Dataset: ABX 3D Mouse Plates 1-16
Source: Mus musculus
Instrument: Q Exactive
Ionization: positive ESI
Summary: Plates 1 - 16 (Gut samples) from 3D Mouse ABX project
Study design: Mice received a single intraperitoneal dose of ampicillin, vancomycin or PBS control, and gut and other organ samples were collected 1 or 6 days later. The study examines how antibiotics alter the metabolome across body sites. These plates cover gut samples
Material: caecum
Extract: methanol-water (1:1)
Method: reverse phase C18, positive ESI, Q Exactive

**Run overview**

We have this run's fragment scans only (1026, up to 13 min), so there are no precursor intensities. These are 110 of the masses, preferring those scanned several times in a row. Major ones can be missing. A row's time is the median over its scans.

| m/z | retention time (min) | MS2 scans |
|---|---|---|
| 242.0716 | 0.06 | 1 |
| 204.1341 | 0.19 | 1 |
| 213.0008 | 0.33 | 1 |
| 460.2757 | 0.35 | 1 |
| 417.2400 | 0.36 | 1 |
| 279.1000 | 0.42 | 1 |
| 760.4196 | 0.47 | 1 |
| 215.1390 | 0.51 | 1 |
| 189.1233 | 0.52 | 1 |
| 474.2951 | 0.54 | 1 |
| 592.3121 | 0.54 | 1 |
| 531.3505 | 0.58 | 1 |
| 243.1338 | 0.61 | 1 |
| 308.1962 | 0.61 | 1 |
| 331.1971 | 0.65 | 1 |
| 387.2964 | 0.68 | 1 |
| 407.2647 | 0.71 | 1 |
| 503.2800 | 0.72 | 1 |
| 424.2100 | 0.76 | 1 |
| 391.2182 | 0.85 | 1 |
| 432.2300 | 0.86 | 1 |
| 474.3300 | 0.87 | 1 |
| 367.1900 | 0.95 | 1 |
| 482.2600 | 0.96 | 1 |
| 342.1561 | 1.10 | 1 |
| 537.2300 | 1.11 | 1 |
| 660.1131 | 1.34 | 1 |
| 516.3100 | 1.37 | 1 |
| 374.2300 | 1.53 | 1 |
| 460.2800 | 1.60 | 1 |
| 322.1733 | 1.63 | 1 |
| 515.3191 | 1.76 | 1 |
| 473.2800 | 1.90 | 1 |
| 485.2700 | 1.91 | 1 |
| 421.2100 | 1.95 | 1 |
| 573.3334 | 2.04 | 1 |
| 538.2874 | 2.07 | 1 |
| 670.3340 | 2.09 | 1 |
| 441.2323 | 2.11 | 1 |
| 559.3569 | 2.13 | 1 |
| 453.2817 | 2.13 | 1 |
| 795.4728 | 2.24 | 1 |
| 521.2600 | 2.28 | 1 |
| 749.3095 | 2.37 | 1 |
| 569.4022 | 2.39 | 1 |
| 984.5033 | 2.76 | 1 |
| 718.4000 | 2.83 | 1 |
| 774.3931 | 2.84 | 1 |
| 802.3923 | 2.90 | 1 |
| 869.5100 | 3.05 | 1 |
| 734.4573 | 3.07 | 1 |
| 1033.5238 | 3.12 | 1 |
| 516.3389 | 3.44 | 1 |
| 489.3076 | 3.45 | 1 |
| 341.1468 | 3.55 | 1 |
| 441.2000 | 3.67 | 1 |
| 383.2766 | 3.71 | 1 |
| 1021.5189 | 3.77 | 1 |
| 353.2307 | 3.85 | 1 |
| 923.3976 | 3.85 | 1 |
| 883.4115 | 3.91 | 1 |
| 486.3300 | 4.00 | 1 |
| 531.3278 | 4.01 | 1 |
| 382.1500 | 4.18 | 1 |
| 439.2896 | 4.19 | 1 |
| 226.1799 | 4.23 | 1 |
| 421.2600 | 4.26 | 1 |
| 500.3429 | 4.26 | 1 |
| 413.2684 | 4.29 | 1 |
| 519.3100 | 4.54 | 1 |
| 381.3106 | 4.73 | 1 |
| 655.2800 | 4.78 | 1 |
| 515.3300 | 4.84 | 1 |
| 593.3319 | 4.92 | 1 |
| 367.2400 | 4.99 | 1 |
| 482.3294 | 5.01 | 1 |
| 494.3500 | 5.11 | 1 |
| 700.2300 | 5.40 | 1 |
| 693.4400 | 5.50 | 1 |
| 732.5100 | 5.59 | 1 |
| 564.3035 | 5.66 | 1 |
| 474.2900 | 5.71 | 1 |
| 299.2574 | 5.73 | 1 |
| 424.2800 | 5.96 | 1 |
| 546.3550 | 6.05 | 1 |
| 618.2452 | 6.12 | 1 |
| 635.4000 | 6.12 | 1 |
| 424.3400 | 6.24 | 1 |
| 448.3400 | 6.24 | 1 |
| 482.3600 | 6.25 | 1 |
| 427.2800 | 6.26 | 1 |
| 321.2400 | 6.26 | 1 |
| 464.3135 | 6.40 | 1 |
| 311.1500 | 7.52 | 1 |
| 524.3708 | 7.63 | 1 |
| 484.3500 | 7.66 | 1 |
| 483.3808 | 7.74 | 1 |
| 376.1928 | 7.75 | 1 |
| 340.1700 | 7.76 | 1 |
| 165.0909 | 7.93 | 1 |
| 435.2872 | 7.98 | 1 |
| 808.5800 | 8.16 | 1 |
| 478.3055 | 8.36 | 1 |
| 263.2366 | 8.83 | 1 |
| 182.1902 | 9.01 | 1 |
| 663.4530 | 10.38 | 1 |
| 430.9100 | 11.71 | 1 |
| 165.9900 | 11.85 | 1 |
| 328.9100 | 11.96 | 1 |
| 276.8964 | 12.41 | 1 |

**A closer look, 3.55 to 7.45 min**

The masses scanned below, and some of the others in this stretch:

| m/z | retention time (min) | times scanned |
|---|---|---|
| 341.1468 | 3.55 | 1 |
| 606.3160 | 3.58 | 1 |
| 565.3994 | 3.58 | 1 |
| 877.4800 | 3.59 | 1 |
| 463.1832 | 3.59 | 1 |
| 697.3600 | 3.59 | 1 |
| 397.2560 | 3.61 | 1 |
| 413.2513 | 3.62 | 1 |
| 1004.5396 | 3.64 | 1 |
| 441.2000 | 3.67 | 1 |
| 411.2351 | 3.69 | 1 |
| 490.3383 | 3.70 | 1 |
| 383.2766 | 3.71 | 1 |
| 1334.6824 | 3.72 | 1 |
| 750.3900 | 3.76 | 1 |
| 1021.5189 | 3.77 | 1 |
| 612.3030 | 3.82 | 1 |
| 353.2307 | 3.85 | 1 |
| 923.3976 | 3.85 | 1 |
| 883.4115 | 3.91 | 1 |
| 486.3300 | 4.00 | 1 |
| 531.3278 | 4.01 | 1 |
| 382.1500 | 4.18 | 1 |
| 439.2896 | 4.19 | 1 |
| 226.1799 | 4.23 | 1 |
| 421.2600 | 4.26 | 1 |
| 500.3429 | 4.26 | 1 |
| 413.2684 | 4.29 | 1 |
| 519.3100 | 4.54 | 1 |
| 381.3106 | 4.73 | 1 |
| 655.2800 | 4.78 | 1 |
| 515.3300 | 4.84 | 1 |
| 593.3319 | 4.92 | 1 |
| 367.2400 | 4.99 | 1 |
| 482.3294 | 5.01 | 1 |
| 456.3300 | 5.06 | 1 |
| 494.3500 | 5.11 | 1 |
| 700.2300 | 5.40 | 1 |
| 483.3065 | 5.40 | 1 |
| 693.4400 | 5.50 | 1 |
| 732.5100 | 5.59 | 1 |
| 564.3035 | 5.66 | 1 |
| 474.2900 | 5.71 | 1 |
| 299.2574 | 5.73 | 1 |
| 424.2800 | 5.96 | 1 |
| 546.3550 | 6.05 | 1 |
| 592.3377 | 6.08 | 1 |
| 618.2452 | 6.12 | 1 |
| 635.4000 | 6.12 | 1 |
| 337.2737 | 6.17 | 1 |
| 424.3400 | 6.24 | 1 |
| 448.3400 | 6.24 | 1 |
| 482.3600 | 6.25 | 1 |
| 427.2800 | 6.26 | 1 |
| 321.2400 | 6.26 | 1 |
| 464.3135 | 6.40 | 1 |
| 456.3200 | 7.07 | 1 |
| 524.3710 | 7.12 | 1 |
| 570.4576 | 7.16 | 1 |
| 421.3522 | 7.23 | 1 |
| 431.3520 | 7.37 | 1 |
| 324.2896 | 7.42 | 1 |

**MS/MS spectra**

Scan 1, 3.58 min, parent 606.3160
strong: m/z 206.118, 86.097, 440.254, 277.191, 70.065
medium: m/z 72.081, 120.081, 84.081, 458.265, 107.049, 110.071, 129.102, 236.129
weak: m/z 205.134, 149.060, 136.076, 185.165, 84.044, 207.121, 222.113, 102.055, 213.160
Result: Ion formula probably C29H44N5O9+. A better scan would help confirm this.
Peak assignments: 70.065 C4H8N+ | 72.081 C4H10N+ | 84.044 C4H6NO+ | 84.081 C5H10N+ | 86.097 C5H12N+ | 107.049 C7H7O+ | 110.071 C5H8N3+ | 120.081 C8H10N+ | 136.076 C8H10NO+ | 149.060 C9H9O2+ | 185.165 C10H21N2O+ | 205.134 C12H17N2O+ | 206.118 C12H16NO2+ | 222.113 C12H16NO3+ | 236.129 C13H18NO3+ | 277.191 C16H25N2O2+ | 440.254 C25H34N3O4+ | 458.265 C25H36N3O5+

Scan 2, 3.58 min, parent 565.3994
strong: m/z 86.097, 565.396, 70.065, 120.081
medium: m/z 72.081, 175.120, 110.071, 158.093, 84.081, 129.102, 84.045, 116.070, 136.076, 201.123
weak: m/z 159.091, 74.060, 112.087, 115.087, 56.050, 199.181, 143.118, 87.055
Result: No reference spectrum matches. No confident formula. Fragments with one fitting formula: 159.091 C10H11N2+, 158.093 C6H12N3O2+, 136.076 C8H10NO+, 120.081 C8H10N+, 116.070 C5H10NO2+, 115.087 C5H11N2O+, 112.087 C5H10N3+, 110.071 C5H8N3+, 86.097 C5H12N+, 84.081 C5H10N+, 84.045 C4H6NO+, 74.060 C3H8NO+, 72.081 C4H10N+, 70.065 C4H8N+, 56.050 C3H6N+. Commonly read as 120.081 (phenylalanine immonium), 110.071 (histidine immonium), 86.097 (leucine or isoleucine immonium), though other structures fit.

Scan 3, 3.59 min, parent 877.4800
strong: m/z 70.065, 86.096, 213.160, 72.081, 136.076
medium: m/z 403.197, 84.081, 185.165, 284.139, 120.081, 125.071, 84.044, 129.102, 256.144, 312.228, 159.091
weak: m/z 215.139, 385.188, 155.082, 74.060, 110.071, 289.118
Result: [M+H]+ of C45H64N8O10; a weak lead is Spinorphin, CC(C)CC(N)C(=O)NC(C(=O)NC(C(=O)NC(Cc1ccc(O)cc1)C(=O)N1CCCC1C(=O)NC(Cc1c[nH]c2ccccc12)C(=O)NC(C(=O)O)C(C)O)C(C)C)C(C)C or something close to it. Likely class: Polypeptides.
Peak assignments: 70.065 C4H8N+ | 72.081 C4H10N+ | 74.060 C3H8NO+ | 84.044 C4H6NO+ | 84.081 C5H10N+ | 86.096 C5H12N+ | 110.071 C5H8N3+ | 120.081 C8H10N+ | 125.071 C6H9N2O+ | 136.076 C8H10NO+ | 155.082 C7H11N2O2+ | 159.091 C10H11N2+ | 185.165 C10H21N2O+ | 213.160 C11H21N2O2+ | 215.139 C10H19N2O3+ | 284.139 C16H18N3O2+ | 289.118 C15H17N2O4+ | 312.228 C16H30N3O3+

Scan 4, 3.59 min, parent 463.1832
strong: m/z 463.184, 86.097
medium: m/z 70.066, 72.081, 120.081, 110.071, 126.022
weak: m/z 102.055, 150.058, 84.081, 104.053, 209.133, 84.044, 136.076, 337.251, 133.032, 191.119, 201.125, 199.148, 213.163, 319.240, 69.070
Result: [M+Na]+ of C24H28N2O6; best candidate, uncertain: Diferuloyl putrescine, COc1cc(C=CC(=O)NCCCCNC(=O)C=Cc2ccc(O)c(OC)c2)ccc1O. Likely class: Cinnamic acids and derivatives.
Peak assignments: 69.070 C5H9+ | 70.066 C4H8N+ | 72.081 C4H10N+ | 84.044 C4H6NO+ | 84.081 C5H10N+ | 86.097 C5H12N+ | 102.055 C4H8NO2+ | 120.081 C8H10N+ | 136.076 C8H10NO+ | 199.148 C15H19+ | 201.125 C12H18NaO+ | 209.133 C16H17+ | 213.163 C16H21+ | 463.184 precursor
Possible structures for C24H28N2O6 [M+Na]+ (probability): Diferuloyl putrescine, COc1cc(C=CC(=O)NCCCCNC(=O)C=Cc2ccc(O)c(OC)c2)ccc1O 63% | COc1ccc(C=CC(=O)NCCCCNC(=O)C=Cc2ccc(OC)c(O)c2)cc1O 5% | none of these 32%

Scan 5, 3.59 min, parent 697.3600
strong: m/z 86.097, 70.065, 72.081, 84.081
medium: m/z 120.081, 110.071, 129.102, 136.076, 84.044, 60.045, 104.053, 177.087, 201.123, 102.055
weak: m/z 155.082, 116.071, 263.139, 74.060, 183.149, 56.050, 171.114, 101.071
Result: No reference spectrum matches. No confident formula. Fragments with one fitting formula: 155.082 C7H11N2O2+, 136.076 C8H10NO+, 120.081 C8H10N+, 116.071 C5H10NO2+, 110.071 C5H8N3+, 102.055 C4H8NO2+, 86.097 C5H12N+, 84.081 C5H10N+, 84.044 C4H6NO+, 72.081 C4H10N+, 70.065 C4H8N+, 60.045 C2H6NO+. Commonly read as 120.081 (phenylalanine immonium), 110.071 (histidine immonium), 86.097 (leucine or isoleucine immonium), though other structures fit.

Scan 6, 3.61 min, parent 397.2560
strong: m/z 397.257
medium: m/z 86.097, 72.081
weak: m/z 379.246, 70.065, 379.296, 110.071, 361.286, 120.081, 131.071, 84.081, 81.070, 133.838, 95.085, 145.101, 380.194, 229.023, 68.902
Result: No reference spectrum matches. Candidate ion formulas, none certain: C18H33N6O4+, score 0.69. If right, neutral C18H32N6O4, [M+H]+. If C18H33N6O4+: fragments: 379.246 C18H31N6O3+, 145.101 C11H13+, 131.071 C6H11O3+, 120.081 C8H10N+, 110.071 C5H8N3+, 95.085 C7H11+, 86.097 C5H12N+, 84.081 C5H10N+, 81.070 C6H9+, 72.081 C4H10N+, 70.065 C4H8N+. Precursor loses H2O to 379.246.

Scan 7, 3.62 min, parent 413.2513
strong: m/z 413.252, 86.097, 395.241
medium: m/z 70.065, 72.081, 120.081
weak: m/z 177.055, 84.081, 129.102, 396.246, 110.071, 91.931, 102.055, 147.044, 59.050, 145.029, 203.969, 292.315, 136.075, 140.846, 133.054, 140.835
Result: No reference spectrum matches. Candidate ion formulas, none certain: C18H33N6O5+, score 0.52. If right, neutral C18H32N6O5, [M+H]+. If C18H33N6O5+: peaks explained: 395.241 C18H31N6O4+, 177.055 C10H9O3+, 147.044 C9H7O2+, 145.029 C9H5O2+, 120.081 C8H10N+, 110.071 C5H8N3+, 102.055 C4H8NO2+, 86.097 C5H12N+, 84.081 C5H10N+, 72.081 C4H10N+, 70.065 C4H8N+, 59.050 C3H7O+. Precursor loses H2O to 395.241.

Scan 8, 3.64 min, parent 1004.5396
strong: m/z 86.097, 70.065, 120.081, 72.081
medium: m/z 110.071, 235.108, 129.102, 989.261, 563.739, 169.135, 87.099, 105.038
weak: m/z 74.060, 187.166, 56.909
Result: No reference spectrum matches. No confident formula. Fragments with one fitting formula: 120.081 C8H10N+, 110.071 C5H8N3+, 86.097 C5H12N+, 74.060 C3H8NO+, 72.081 C4H10N+, 70.065 C4H8N+. Commonly read as 120.081 (phenylalanine immonium), 110.071 (histidine immonium), 86.097 (leucine or isoleucine immonium), though other structures fit.

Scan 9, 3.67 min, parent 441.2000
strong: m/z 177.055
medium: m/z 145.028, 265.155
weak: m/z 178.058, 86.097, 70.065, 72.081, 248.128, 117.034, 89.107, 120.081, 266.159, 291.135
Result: Elutes with scan 4, and together they fit one molecule, C24H28N2O6, as [M+Na]+ there and [M+H]+ here. Formula C24H28N2O6, ion [M+H]+. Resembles Diferuloyl putrescine (c1c(C=CC(=O)NCCCCNC(=O)C=Cc2ccc(O)c(OC)c2)ccc(O)c1OC) but not peak for peak; possibly an isomer. Compound class: Benzenoids / Phenols.
Peak assignments: 117.034 C8H5O+ | 145.028 C9H5O2+ | 177.055 C10H9O3+ | 248.128 C14H18NO3+ | 265.155 C14H21N2O3+ | 291.135 C15H19N2O4+

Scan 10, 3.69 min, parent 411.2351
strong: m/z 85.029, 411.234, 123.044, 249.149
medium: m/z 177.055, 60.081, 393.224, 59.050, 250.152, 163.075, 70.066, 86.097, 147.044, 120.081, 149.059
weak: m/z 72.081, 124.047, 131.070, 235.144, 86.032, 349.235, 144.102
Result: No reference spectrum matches. No confident formula. Precursor loses H2O to 393.224. Fragments with one fitting formula: 131.070 C6H11O3+, 123.044 C7H7O2+, 120.081 C8H10N+, 86.097 C5H12N+, 85.029 C4H5O2+, 72.081 C4H10N+, 70.066 C4H8N+, 60.081 C3H10N+, 59.050 C3H7O+. Commonly read as 85.029 (the acylcarnitine marker), though other structures fit.

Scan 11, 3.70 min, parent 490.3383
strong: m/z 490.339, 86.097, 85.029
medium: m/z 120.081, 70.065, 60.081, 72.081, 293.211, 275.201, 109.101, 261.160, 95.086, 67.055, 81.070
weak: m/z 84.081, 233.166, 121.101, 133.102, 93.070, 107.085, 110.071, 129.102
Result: A weak lead: CAR 18:1;O4, C25H47NO8, [M+H]+. A better scan would help confirm this.
Peak assignments: 60.081 C3H10N+ | 67.055 C5H7+ | 70.065 C4H8N+ | 72.081 C4H10N+ | 81.070 C6H9+ | 84.081 C5H10N+ | 85.029 C4H5O2+ | 86.097 C5H12N+ | 93.070 C7H9+ | 95.086 C7H11+ | 107.085 C8H11+ | 109.101 C8H13+ | 120.081 C8H10N+ | 121.101 C9H13+ | 133.102 C10H13+ | 490.339 precursor

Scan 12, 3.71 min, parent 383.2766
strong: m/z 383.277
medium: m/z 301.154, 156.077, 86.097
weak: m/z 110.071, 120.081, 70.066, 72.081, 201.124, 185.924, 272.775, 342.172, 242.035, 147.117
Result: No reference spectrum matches. No confident formula. Fragments with one fitting formula: 156.077 C6H10N3O2+, 147.117 C11H15+, 120.081 C8H10N+, 110.071 C5H8N3+, 86.097 C5H12N+, 72.081 C4H10N+, 70.066 C4H8N+. Commonly read as 120.081 (phenylalanine immonium), 110.071 (histidine immonium), 86.097 (leucine or isoleucine immonium), though other structures fit.

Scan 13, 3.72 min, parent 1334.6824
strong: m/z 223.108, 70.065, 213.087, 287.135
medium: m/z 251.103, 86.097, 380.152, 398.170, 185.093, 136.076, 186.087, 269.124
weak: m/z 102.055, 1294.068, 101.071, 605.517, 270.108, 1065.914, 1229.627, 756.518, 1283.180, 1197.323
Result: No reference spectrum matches. No confident formula. Fragments with one fitting formula: 136.076 C8H10NO+, 102.055 C4H8NO2+, 101.071 C4H9N2O+, 86.097 C5H12N+, 70.065 C4H8N+. Commonly read as 136.076 (tyrosine immonium), 86.097 (leucine or isoleucine immonium), 70.065 (proline immonium), though other structures fit.

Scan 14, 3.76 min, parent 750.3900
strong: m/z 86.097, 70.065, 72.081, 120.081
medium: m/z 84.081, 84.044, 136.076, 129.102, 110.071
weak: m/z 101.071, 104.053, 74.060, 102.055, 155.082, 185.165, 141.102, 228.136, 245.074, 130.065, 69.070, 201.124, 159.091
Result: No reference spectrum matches. No confident formula. Fragments with one fitting formula: 155.082 C7H11N2O2+, 136.076 C8H10NO+, 120.081 C8H10N+, 110.071 C5H8N3+, 102.055 C4H8NO2+, 101.071 C4H9N2O+, 86.097 C5H12N+, 84.081 C5H10N+, 84.044 C4H6NO+, 74.060 C3H8NO+, 72.081 C4H10N+, 70.065 C4H8N+. Commonly read as 136.076 (tyrosine immonium), 120.081 (phenylalanine immonium), 110.071 (histidine immonium), though other structures fit.

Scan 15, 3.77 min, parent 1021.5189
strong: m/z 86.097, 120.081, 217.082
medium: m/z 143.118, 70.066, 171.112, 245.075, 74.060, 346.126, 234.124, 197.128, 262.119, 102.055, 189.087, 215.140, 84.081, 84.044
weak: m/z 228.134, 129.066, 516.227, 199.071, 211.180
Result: Ion formula probably C46H73N10O16+.
Peak assignments: 70.066 C4H8N+ | 74.060 C3H8NO+ | 84.044 C4H6NO+ | 84.081 C5H10N+ | 86.097 C5H12N+ | 102.055 C4H8NO2+ | 120.081 C8H10N+ | 129.066 C5H9N2O2+ | 143.118 C7H15N2O+ | 171.112 C8H15N2O2+ | 189.087 C7H13N2O4+ | 197.128 C10H17N2O2+ | 199.071 C8H11N2O4+ | 211.180 C12H23N2O+ | 215.140 C10H19N2O3+ | 217.082 C8H13N2O5+ | 228.134 C10H18N3O3+ | 234.124 C12H16N3O2+ | 262.119 C13H16N3O3+

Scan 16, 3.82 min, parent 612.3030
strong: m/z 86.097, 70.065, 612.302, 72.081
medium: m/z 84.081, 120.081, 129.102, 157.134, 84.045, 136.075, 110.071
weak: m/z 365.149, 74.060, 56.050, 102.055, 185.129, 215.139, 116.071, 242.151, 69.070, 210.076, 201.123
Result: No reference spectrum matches. No confident formula. Fragments with one fitting formula: 157.134 C8H17N2O+, 120.081 C8H10N+, 110.071 C5H8N3+, 86.097 C5H12N+, 84.081 C5H10N+, 84.045 C4H6NO+, 72.081 C4H10N+, 70.065 C4H8N+. Commonly read as 120.081 (phenylalanine immonium), 86.097 (leucine or isoleucine immonium), 84.081 (lysine or pipecolate immonium), though other structures fit.

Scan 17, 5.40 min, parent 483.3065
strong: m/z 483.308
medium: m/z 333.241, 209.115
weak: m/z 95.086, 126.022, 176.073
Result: Ion formula probably C28H44NaO5+. A better scan would help confirm this.
Peak assignments: 95.086 C7H11+ | 209.115 C10H18NaO3+ | 333.241 C19H34NaO3+ | 483.308 precursor

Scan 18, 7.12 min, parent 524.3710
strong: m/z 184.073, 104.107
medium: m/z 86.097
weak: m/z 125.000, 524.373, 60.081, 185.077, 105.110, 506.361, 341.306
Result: Level 3: LPC 18:0 | C26H54NO7P | [M+H]+.
Peak assignments: 60.081 C3H10N+ | 86.097 C5H12N+ | 104.107 C5H14NO+ | 125.000 C2H6O4P+ | 184.073 C5H15NO4P+ | 524.373 precursor

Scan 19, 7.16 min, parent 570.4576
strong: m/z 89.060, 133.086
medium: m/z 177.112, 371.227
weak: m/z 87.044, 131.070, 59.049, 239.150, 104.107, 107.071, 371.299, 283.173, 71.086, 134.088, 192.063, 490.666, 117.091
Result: C29H64NO9+; most likely C29H60O9 as [M+NH4]+. No structure assigned. Likely class: Organooxygen compounds.
Peak assignments: 87.044 C4H7O2+ | 89.060 C4H9O2+ | 133.086 C6H13O3+ | 177.112 C8H17O4+ | 371.227 C16H35O9+
Possible structures for C29H60O9 [M+NH4]+ (probability): CCCCCCCCCCCC(C)OCCOCCOCCOCCOCCOCCOCCOCCO 26% | CCCCCCCCCCCCCOCCOCCOCCOCCOCCOCCOCCOCCO 14% | CCCCCCCCCCC(CC)OCCOCCOCCOCCOCCOCCOCCOCCO (in silico) 4% | CCCCCCC(CCCCCC)OCCOCCOCCOCCOCCOCCOCCOCCO (in silico) 3% | none of these 53%

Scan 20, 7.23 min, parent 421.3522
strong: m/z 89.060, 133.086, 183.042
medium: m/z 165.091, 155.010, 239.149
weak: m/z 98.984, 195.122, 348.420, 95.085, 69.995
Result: C23H49O6+; most likely C23H48O6 as [M+H]+. No structure assigned. Likely class: Organooxygen compounds.
Peak assignments: 95.085 C7H11+ | 165.091 C10H13O2+ | 195.122 C8H19O5+ | 239.149 C10H23O6+
Possible structures for C23H48O6 [M+H]+ (probability): 2-[2-[2-[2-(2-tridecoxyethoxy)ethoxy]ethoxy]ethoxy]ethanol, CCCCCCCCCCCCCOCCOCCOCCOCCOCCO 12% | CCCCCCCCCCCC(C)OCCOCCOCCOCCOCCO (in silico) 3% | none of these 85%

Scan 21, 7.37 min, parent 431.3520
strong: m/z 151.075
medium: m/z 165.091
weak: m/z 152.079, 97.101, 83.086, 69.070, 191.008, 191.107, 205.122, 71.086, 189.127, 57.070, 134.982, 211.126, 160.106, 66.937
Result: Ion formula C28H47O3+; adduct and structure open.
Peak assignments: 151.075 C9H11O2+ | 165.091 C10H13O2+

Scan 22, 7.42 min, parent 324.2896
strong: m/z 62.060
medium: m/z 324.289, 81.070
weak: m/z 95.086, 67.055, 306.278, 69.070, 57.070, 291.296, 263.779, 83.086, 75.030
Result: Lipid NAE 18:2 (C20H37NO2, [M+H]+); chains and positions are not fixed.
Peak assignments: 62.060 C2H8NO+ | 67.055 C5H7+ | 69.070 C5H9+ | 81.070 C6H9+ | 95.086 C7H11+ | 306.278 C20H36NO+ | 324.289 precursor

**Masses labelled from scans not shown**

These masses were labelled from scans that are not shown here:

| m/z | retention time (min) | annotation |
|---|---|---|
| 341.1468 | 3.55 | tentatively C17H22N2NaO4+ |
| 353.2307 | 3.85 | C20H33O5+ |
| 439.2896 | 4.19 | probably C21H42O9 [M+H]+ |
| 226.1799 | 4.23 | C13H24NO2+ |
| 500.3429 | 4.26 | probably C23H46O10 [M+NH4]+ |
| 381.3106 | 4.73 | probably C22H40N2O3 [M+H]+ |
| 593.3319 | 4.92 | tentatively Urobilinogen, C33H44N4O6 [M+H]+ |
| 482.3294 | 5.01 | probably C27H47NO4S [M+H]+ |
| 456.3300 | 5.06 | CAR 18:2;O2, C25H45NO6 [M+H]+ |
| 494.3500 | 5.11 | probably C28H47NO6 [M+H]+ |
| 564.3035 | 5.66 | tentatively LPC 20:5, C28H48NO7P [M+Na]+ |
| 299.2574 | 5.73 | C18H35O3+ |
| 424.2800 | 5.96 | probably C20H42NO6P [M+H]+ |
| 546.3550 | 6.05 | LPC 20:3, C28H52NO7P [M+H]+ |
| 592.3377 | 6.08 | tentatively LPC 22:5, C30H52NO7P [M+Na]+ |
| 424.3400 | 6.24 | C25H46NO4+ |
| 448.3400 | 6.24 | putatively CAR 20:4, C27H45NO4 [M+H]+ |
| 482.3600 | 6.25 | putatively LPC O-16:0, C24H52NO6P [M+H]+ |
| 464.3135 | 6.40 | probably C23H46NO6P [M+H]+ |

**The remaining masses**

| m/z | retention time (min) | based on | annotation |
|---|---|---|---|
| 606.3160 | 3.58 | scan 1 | tentatively C29H44N5O9+ |
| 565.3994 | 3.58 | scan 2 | unknown |
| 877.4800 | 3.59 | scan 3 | tentatively Spinorphin or an isomer, C45H64N8O10 [M+H]+ |
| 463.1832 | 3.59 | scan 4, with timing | probably [M+Na]+ of the molecule that gives 441.2000 (tentatively Diferuloyl putrescine or an isomer) |
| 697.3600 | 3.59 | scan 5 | unknown |
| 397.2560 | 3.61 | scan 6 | unknown |
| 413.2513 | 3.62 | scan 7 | unknown |
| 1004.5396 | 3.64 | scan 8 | unknown |
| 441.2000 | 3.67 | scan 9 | tentatively Diferuloyl putrescine or an isomer, C24H28N2O6 [M+H]+ |
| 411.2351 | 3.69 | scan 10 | unknown |
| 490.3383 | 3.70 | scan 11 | tentatively CAR 18:1;O4, C25H47NO8 [M+H]+ |
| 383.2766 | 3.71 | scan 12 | unknown |
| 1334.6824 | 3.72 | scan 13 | unknown |
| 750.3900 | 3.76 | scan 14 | unknown |
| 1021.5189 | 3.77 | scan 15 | tentatively C46H73N10O16+ |
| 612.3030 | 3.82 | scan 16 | unknown |
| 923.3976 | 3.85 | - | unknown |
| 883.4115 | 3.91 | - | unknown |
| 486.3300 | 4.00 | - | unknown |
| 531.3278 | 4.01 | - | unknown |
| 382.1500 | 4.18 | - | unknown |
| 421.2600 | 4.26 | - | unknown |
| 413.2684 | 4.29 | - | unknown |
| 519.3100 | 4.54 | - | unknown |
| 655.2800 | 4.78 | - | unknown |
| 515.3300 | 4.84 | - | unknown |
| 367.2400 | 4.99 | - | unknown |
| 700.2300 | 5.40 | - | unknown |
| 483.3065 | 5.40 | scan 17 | tentatively C28H44NaO5+ |
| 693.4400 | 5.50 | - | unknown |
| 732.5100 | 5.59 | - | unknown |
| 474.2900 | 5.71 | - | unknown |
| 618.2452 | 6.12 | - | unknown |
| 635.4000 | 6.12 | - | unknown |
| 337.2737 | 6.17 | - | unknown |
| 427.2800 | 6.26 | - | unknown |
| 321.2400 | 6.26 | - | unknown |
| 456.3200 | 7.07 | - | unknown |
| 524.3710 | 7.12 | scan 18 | LPC 18:0, C26H54NO7P [M+H]+ |
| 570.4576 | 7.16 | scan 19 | probably C29H60O9 [M+NH4]+ |
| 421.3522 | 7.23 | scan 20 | probably C23H48O6 [M+H]+ |
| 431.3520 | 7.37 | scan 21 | C28H47O3+ |
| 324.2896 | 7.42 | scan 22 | NAE 18:2, C20H37NO2 [M+H]+ |

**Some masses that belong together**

- At 3.67 min, 2 masses probably come from one molecule, tentatively Diferuloyl putrescine or an isomer (C24H28N2O6): 441.2000 [M+H]+ and 463.1832 [M+Na]+.